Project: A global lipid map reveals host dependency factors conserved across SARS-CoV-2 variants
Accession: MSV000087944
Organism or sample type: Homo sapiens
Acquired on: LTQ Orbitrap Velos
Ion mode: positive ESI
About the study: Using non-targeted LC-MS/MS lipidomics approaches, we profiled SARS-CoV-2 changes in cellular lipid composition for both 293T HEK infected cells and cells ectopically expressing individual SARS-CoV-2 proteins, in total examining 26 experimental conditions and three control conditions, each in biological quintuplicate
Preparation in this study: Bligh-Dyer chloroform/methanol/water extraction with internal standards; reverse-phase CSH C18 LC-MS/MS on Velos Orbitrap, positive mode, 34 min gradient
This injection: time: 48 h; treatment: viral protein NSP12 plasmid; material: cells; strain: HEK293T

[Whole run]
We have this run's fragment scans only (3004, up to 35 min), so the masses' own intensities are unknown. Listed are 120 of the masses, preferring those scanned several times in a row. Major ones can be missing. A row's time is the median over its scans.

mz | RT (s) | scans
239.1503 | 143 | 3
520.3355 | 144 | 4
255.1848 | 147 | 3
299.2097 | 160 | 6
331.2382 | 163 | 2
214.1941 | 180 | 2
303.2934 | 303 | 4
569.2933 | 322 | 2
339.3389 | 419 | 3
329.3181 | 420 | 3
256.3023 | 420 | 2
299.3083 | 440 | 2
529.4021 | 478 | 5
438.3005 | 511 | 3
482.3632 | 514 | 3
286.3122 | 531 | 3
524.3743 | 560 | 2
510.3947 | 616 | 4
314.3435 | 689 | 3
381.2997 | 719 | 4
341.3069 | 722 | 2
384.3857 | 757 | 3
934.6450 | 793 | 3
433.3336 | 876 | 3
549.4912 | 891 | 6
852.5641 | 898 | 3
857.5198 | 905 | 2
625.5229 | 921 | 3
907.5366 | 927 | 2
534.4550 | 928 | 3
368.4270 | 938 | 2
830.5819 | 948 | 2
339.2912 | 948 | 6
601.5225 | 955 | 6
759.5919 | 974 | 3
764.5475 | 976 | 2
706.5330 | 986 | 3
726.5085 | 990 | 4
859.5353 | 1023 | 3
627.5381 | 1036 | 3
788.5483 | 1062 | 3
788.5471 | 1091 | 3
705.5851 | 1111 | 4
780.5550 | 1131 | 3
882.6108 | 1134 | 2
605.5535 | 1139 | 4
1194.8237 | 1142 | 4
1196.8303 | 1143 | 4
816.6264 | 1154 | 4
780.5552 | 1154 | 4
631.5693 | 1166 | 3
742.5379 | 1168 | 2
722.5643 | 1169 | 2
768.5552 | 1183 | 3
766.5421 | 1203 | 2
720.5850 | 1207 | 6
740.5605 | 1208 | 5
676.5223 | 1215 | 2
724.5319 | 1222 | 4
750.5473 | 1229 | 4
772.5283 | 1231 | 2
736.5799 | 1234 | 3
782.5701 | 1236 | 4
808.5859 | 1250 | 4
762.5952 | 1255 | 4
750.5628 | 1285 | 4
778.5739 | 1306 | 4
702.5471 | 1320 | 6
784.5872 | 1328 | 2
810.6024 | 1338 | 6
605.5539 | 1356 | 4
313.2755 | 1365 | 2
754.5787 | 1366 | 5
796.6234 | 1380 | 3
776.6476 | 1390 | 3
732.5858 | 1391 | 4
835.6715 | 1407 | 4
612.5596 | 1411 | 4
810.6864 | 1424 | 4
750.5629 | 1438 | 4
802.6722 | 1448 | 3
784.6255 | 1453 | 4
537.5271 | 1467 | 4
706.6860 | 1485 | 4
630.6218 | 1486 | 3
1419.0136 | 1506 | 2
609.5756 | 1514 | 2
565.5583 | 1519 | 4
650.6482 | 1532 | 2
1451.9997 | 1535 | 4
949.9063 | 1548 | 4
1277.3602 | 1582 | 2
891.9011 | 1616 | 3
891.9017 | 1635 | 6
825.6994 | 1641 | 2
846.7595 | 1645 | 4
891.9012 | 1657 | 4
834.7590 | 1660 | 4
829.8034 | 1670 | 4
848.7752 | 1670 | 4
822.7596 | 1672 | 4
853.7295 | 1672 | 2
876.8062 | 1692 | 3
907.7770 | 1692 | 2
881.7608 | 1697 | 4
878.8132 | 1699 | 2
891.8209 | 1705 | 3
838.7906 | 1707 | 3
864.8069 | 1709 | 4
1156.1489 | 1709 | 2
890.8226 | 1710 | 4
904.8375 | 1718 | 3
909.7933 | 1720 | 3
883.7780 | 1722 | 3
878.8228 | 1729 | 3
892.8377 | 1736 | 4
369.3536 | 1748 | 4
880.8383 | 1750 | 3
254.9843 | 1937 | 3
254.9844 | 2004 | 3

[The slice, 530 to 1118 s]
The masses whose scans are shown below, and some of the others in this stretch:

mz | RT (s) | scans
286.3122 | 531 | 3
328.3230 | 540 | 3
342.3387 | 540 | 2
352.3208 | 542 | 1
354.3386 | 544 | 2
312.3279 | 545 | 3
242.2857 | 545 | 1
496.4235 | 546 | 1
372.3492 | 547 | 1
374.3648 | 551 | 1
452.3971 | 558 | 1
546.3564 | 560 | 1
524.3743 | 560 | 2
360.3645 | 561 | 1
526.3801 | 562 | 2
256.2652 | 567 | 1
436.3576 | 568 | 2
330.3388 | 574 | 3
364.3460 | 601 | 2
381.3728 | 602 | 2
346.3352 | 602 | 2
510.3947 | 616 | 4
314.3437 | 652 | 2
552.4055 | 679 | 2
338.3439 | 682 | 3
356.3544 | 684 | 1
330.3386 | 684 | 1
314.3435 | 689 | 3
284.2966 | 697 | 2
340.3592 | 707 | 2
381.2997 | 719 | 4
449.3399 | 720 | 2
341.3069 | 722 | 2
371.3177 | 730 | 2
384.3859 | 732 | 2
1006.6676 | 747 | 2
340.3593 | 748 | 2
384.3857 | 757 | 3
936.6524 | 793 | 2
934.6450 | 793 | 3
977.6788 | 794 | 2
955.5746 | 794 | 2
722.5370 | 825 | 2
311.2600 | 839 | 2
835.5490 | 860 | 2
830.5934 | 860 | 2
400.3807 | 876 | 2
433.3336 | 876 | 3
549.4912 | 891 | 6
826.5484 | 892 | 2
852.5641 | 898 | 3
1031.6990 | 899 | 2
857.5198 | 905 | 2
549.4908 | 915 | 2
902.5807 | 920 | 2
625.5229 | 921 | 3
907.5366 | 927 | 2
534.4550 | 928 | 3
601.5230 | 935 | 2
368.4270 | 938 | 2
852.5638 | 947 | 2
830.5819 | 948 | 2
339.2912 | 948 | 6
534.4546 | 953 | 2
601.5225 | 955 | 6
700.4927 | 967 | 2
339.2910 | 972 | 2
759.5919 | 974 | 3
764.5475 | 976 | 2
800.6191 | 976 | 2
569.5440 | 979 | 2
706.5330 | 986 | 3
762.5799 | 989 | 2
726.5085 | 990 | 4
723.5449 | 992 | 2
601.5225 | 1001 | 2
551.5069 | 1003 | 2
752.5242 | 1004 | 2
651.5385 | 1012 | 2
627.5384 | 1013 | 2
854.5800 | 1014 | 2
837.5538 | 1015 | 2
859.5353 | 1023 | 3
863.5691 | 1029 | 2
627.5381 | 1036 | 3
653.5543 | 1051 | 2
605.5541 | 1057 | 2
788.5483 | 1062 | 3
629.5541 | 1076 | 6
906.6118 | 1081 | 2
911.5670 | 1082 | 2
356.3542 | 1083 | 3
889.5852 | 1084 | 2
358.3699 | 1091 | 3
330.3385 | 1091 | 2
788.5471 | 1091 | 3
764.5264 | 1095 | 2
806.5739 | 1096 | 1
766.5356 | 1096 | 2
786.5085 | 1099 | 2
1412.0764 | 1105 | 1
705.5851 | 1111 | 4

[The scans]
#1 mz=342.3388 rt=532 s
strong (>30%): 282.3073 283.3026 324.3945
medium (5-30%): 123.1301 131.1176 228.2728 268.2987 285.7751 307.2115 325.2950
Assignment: Ion formula probably C21H44NO2+. Some main peaks are unassigned, so the spectrum may be mixed.

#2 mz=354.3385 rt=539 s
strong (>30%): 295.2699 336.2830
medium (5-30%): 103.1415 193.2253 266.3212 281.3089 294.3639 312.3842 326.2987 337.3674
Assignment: Ion formula probably C22H44NO2+. Some main peaks are unassigned, so the spectrum may be mixed.

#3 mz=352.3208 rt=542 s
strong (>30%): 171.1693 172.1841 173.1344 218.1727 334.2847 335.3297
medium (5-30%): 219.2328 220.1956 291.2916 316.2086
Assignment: Ion formula probably C20H43NNaO2+. This ion alone may not settle the call. Some main peaks are unassigned, so the spectrum may be mixed.

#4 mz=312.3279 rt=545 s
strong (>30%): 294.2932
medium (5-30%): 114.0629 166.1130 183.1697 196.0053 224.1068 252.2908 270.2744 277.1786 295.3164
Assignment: Ion formula probably C20H42NO+. Estimated probability 0.83.

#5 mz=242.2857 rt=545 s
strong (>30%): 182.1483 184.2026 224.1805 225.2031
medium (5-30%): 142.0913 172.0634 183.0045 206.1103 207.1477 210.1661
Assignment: Composition C16H36N+; not identified further. Some main peaks are unassigned, so the spectrum may be mixed.

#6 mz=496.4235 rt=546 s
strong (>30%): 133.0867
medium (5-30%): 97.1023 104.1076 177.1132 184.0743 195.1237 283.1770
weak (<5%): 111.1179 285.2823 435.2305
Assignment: [M+NH4]+ of C26H54O7; a weak lead is 3,6,9,12,15,18-Hexaoxadotriacontan-1-ol, CCCCCCCCCCCCCCOCCOCCOCCOCCOCCOCCO or something close to it. Estimated probability 0.50. Class: Organooxygen compounds.
Chance of each structure for C26H54O7 [M+NH4]+: 3,6,9,12,15,18-Hexaoxadotriacontan-1-ol, CCCCCCCCCCCCCCOCCOCCOCCOCCOCCOCCO: 0.41; CCCCCCCCCCCCC(C)OCCOCCOCCOCCOCCOCCO (in silico): 0.07; not listed: 0.52
Annotated peaks: 97.1023: C7H13+; 111.1179: C8H15+; 195.1237: C8H19O5+; 283.1770: C12H27O7+

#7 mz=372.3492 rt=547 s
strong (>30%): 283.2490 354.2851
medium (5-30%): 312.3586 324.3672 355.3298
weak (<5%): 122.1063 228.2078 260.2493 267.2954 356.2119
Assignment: Composition C22H46NO3+; not identified further. This scan alone may not settle the call. Some main peaks are unassigned, so the spectrum may be mixed.

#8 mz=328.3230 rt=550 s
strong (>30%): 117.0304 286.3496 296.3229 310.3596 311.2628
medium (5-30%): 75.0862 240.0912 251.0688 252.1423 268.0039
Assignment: Ion formula probably C20H42NO2+. Some main peaks are unassigned, so the spectrum may be mixed.

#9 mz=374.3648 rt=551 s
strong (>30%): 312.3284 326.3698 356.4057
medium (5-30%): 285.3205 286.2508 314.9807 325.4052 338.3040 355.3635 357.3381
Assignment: Ion formula probably C22H48NO3+. Some main peaks are unassigned, so the spectrum may be mixed.

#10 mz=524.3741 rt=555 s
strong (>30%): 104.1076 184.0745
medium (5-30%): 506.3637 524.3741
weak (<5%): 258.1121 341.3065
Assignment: Level 3: LPC 18:0 | C26H54NO7P | [M+H]+. Branching and the place of the chain on the backbone are not determined.
Annotated peaks: 104.1076: C5H14NO+; 184.0745: C5H15NO4P+; 506.3637: C26H53NO6P+ (loss of H2O); 524.3741: C26H55NO7P+ (precursor)

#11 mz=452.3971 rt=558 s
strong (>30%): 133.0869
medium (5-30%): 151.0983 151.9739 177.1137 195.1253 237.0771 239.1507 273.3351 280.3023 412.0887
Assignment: Likely formula C24H50O6 ([M+NH4]+, ion C24H54NO6+). Estimated probability 0.93. Class: Organooxygen compounds. This scan alone may not settle the call.
Chance of each structure for C24H50O6 [M+NH4]+: CCCCCCCCCCCCCCOCCOCCOCCOCCOCCO: 0.47; not listed: 0.53
Annotated peaks: 151.0983: C6H15O4+; 239.1507: C10H23O6+

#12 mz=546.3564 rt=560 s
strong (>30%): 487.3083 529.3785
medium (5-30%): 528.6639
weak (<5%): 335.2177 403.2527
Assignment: Elutes with scan 10, and together they fit one molecule, C26H54NO7P, as [M+H]+ there and [M+Na]+ here. So this ion is probably C26H54NNaO7P+.

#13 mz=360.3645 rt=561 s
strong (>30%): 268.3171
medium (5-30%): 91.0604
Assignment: Ion formula probably C25H46N+. Some main peaks are unassigned, so the spectrum may be mixed.

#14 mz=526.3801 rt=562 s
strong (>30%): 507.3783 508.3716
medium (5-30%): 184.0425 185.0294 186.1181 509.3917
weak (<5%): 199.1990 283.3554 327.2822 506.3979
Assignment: Ion formula probably C26H55NO7P+. The selected precursor is its M+2 isotope peak.

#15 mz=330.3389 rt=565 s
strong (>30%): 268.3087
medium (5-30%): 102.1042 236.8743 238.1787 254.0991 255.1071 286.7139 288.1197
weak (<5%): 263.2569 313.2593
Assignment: Ion formula probably C20H44NO2+. Some main peaks are unassigned, so the spectrum may be mixed.

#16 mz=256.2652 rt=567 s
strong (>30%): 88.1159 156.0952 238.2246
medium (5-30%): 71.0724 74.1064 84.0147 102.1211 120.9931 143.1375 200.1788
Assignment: Ion formula probably C16H34NO+. This scan alone may not settle the call. Some main peaks are unassigned, so the spectrum may be mixed.

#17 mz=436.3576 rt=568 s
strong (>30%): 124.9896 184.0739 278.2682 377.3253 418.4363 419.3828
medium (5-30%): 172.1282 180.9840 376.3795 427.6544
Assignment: Ion formula probably C23H51NO4P+. This scan alone may not settle the call. Some main peaks are unassigned, so the spectrum may be mixed.

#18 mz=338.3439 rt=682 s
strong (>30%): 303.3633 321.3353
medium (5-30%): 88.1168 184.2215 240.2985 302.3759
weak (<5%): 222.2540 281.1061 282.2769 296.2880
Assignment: Ion formula probably C22H44NO+. This scan alone may not settle the call. Some main peaks are unassigned, so the spectrum may be mixed.

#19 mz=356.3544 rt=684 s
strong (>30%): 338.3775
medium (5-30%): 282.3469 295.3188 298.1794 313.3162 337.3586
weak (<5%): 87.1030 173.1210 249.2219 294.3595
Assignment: Ion formula probably C22H46NO2+. Some main peaks are unassigned, so the spectrum may be mixed.

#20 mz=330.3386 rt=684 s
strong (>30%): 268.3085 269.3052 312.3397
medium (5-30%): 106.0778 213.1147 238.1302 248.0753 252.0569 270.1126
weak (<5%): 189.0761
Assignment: Ion formula probably C20H44NO2+. This scan alone may not settle the call. Some main peaks are unassigned, so the spectrum may be mixed.

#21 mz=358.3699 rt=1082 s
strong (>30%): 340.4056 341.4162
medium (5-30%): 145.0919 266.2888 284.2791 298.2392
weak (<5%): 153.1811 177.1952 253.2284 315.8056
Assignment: Ion formula probably C22H48NO2+.

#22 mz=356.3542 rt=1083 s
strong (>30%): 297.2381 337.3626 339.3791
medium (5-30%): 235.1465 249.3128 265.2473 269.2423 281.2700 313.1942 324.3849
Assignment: Composition C22H46NO2+; not identified further. Some main peaks are unassigned, so the spectrum may be mixed.

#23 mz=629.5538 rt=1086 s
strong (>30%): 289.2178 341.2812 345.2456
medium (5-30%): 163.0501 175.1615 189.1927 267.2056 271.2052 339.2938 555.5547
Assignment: Ion formula probably C41H73O4+.

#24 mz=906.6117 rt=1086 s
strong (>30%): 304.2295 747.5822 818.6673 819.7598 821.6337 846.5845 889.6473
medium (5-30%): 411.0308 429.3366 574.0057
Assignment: Ion formula probably C47H89NO13P+.

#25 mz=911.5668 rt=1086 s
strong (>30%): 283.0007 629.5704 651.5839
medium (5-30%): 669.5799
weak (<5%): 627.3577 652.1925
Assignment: Likely formula C47H85O13P ([M+Na]+, ion C47H85NaO13P+). This scan alone may not settle the call. Estimated probability 0.75.
Annotated peaks: 629.5704: C45H73O+; 651.5839: C39H81NaO3P+

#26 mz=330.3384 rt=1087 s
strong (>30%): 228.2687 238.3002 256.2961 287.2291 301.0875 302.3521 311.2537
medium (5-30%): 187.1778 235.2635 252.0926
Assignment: Ion formula probably C20H44NO2+. Some main peaks are unassigned, so the spectrum may be mixed.

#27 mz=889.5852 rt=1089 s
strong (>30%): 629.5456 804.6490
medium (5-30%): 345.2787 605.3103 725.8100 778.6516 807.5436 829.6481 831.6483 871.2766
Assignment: Appears at about the same time as scan 25, and the two masses fit one molecule, C47H85O13P, as [M+Na]+ there and [M+H]+ here. Probably PI 38:3, C47H85O13P, as [M+H]+.

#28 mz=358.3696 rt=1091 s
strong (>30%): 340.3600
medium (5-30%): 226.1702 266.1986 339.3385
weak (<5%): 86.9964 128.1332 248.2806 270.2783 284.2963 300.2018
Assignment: Ion formula probably C22H48NO2+. Estimated probability 0.86.
Annotated peaks: 340.3600: C22H46NO+ (loss of H2O)

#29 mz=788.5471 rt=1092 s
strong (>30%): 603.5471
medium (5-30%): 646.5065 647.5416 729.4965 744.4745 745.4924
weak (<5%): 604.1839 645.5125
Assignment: Likely formula C42H78NO10P ([M+H]+, ion C42H79NO10P+). Estimated probability 0.82.
Annotated peaks: 646.5065: C39H68NO6+; 647.5416: C37H76O6P+; 745.4924: C39H72NO10P+•

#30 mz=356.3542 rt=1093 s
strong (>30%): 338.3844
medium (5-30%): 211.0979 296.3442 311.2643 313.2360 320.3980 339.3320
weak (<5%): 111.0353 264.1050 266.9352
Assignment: Composition C22H46NO2+; not identified further. Some main peaks are unassigned, so the spectrum may be mixed.

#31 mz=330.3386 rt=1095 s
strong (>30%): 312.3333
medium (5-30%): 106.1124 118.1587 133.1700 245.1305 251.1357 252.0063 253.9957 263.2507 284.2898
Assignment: Ion formula probably C20H44NO2+. Some main peaks are unassigned, so the spectrum may be mixed.

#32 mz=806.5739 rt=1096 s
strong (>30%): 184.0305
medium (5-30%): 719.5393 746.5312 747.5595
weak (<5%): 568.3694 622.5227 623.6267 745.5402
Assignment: Likely formula C46H80NO8P ([M+H]+, ion C46H81NO8P+). Estimated probability 0.79. Class: Glycerophospholipids.
Annotated peaks: 184.0305: C8H9O3P+•; 746.5312: C44H75O7P+•; 747.5595: C44H78NO6P+•

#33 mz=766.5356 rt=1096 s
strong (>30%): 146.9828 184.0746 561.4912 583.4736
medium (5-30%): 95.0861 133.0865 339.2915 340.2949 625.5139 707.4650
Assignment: Fragments with one fitting formula: 133.0865 C6H13O3+, 95.0861 C7H11+.

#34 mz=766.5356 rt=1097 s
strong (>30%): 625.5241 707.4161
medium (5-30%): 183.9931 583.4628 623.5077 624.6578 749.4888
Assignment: Ion formula probably C43H75NO8P+. The selected precursor is its M+2 isotope peak.

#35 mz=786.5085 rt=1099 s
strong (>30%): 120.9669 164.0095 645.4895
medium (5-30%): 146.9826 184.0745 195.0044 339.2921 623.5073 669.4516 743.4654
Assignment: Ion formula probably C43H74NNaO8P+. Estimated probability 0.80.
Annotated peaks: 146.9826: C2H5NaO4P+; 164.0095: C2H8NNaO4P+; 195.0044: C3H9NaO6P+; 339.2921: C21H39O3+; 623.5073: C41H67O4+; 743.4654: C41H69NaO8P+ (loss of C2H5N)

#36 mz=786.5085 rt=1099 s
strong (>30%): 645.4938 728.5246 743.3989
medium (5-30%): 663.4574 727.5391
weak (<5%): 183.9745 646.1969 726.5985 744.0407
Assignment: Ion formula probably C43H74NNaO8P+.

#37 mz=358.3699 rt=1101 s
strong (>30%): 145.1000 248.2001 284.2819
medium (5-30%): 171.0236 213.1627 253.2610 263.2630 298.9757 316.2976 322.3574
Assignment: Composition C22H48NO2+; not identified further.

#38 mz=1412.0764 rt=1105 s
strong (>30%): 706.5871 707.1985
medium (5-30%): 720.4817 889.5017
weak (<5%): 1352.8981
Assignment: Ion formula probably C76H153N2O16P2+. This ion alone may not settle the call. Some main peaks are unassigned, so the spectrum may be mixed.

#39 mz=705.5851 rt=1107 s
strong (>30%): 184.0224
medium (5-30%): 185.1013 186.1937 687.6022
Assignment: Ion formula probably C47H77O4+. This scan alone may not settle the call. Some main peaks are unassigned, so the spectrum may be mixed.

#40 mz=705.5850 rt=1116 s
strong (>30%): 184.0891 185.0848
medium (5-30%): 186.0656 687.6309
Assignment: Ion formula probably C47H77O4+.
Annotated peaks: 184.0891: C13H12O+•

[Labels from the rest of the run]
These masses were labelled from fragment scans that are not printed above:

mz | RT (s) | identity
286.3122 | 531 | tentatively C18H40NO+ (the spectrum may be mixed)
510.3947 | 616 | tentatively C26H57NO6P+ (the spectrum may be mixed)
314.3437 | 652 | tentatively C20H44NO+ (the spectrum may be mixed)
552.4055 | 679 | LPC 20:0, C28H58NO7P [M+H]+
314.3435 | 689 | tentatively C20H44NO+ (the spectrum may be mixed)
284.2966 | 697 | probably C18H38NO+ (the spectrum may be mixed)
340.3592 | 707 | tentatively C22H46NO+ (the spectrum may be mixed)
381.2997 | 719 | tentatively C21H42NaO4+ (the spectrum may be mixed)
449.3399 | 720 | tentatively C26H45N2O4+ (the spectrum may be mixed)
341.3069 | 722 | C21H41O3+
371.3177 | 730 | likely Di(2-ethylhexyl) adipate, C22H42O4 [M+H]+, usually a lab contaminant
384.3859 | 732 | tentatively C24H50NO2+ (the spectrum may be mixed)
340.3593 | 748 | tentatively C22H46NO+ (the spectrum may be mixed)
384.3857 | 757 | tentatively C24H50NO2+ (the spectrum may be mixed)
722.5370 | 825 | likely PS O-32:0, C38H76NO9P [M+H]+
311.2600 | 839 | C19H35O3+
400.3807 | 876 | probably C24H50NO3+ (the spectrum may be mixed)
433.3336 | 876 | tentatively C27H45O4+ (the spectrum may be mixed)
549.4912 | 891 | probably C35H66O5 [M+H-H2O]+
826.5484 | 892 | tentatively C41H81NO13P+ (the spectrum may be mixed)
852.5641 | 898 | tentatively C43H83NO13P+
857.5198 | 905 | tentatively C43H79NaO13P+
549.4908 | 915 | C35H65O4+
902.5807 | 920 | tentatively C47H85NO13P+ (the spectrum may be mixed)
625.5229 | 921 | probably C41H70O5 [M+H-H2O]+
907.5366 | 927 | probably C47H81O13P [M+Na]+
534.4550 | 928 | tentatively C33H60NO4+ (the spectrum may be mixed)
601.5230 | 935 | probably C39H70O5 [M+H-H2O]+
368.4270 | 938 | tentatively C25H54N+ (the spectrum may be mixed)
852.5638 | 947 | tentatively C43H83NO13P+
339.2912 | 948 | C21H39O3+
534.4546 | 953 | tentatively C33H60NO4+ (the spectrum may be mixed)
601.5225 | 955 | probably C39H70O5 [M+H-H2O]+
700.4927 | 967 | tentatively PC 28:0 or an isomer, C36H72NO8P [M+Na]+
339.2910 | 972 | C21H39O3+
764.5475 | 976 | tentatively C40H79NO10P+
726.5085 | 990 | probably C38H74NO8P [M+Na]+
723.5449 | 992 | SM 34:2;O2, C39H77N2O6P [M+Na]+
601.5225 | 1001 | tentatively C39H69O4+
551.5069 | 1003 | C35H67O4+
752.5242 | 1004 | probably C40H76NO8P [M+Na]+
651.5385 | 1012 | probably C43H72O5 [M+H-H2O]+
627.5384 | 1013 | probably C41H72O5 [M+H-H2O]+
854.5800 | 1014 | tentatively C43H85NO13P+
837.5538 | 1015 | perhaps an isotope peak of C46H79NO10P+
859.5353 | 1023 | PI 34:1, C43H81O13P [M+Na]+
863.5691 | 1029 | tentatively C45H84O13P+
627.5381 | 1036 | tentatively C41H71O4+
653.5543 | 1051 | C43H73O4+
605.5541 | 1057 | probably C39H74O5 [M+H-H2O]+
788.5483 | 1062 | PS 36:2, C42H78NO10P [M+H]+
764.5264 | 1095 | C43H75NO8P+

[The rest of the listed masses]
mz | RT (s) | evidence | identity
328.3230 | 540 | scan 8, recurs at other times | tentatively C20H42NO2+ (the spectrum may be mixed) (perhaps background, or a peak's tail)
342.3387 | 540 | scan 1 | tentatively C21H44NO2+ (the spectrum may be mixed)
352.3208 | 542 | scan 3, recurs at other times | tentatively C20H43NNaO2+ (the spectrum may be mixed) (perhaps background, or a peak's tail)
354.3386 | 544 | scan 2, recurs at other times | tentatively C22H44NO2+ (the spectrum may be mixed) (perhaps background, or a peak's tail)
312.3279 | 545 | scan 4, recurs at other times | tentatively C20H42NO+ (perhaps background, or a peak's tail)
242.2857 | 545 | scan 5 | probably C16H36N+ (the spectrum may be mixed)
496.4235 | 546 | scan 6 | tentatively 3,6,9,12,15,18-Hexaoxadotriacontan-1-ol or an isomer, C26H54O7 [M+NH4]+, usually a lab contaminant
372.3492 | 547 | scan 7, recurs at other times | probably C22H46NO3+ (the spectrum may be mixed) (perhaps background, or a peak's tail)
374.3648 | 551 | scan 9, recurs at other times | tentatively C22H48NO3+ (the spectrum may be mixed) (perhaps background, or a peak's tail)
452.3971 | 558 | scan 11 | probably C24H50O6 [M+NH4]+
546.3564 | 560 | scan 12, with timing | probably [M+Na]+ of the molecule that gives 524.3743 (LPC 18:0)
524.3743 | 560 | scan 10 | LPC 18:0, C26H54NO7P [M+H]+
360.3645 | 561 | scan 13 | tentatively C25H46N+ (the spectrum may be mixed)
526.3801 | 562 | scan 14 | perhaps an isotope peak of C26H55NO7P+
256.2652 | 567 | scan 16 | tentatively C16H34NO+ (the spectrum may be mixed)
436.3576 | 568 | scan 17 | tentatively C23H51NO4P+ (the spectrum may be mixed)
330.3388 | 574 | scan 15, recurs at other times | tentatively C20H44NO2+ (the spectrum may be mixed) (perhaps background, or a peak's tail)
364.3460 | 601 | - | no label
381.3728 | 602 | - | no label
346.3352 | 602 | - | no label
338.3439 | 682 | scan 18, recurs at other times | tentatively C22H44NO+ (the spectrum may be mixed) (perhaps background, or a peak's tail)
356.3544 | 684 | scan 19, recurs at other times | tentatively C22H46NO2+ (the spectrum may be mixed) (perhaps background, or a peak's tail)
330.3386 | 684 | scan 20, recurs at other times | tentatively C20H44NO2+ (the spectrum may be mixed) (perhaps background, or a peak's tail)
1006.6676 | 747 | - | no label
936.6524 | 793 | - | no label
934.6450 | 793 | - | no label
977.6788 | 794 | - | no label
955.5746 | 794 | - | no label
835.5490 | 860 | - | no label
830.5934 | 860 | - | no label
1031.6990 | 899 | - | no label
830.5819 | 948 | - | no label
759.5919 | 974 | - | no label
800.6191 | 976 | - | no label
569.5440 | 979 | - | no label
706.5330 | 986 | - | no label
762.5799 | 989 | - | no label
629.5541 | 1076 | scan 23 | tentatively C41H73O4+
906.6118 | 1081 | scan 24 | tentatively C47H89NO13P+
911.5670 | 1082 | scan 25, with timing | probably [M+Na]+ of the molecule that gives 889.5852 (likely PI 38:3)
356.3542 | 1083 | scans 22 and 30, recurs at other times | probably C22H46NO2+ (the spectrum may be mixed) (perhaps background, or a peak's tail)
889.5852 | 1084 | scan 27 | likely PI 38:3, C47H85O13P [M+H]+
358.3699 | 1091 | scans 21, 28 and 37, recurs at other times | tentatively C22H48NO2+ (perhaps background, or a peak's tail)
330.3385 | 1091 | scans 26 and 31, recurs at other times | tentatively C20H44NO2+ (the spectrum may be mixed) (perhaps background, or a peak's tail)
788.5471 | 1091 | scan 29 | probably C42H78NO10P [M+H]+
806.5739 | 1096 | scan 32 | probably C46H80NO8P [M+H]+
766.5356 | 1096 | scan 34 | perhaps an isotope peak of C43H75NO8P+
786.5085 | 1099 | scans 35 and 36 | tentatively C43H74NNaO8P+
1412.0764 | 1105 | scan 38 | tentatively C76H153N2O16P2+ (the spectrum may be mixed)
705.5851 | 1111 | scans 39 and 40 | tentatively C47H77O4+ (the spectrum may be mixed)

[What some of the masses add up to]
- At 560 s, 2 masses probably come from one molecule, LPC 18:0 (C26H54NO7P): 524.3743 [M+H]+ and 546.3564 [M+Na]+.
- At 1084 s, 2 masses probably come from one molecule, likely PI 38:3 (C47H85O13P): 889.5852 [M+H]+ and 911.5670 [M+Na]+.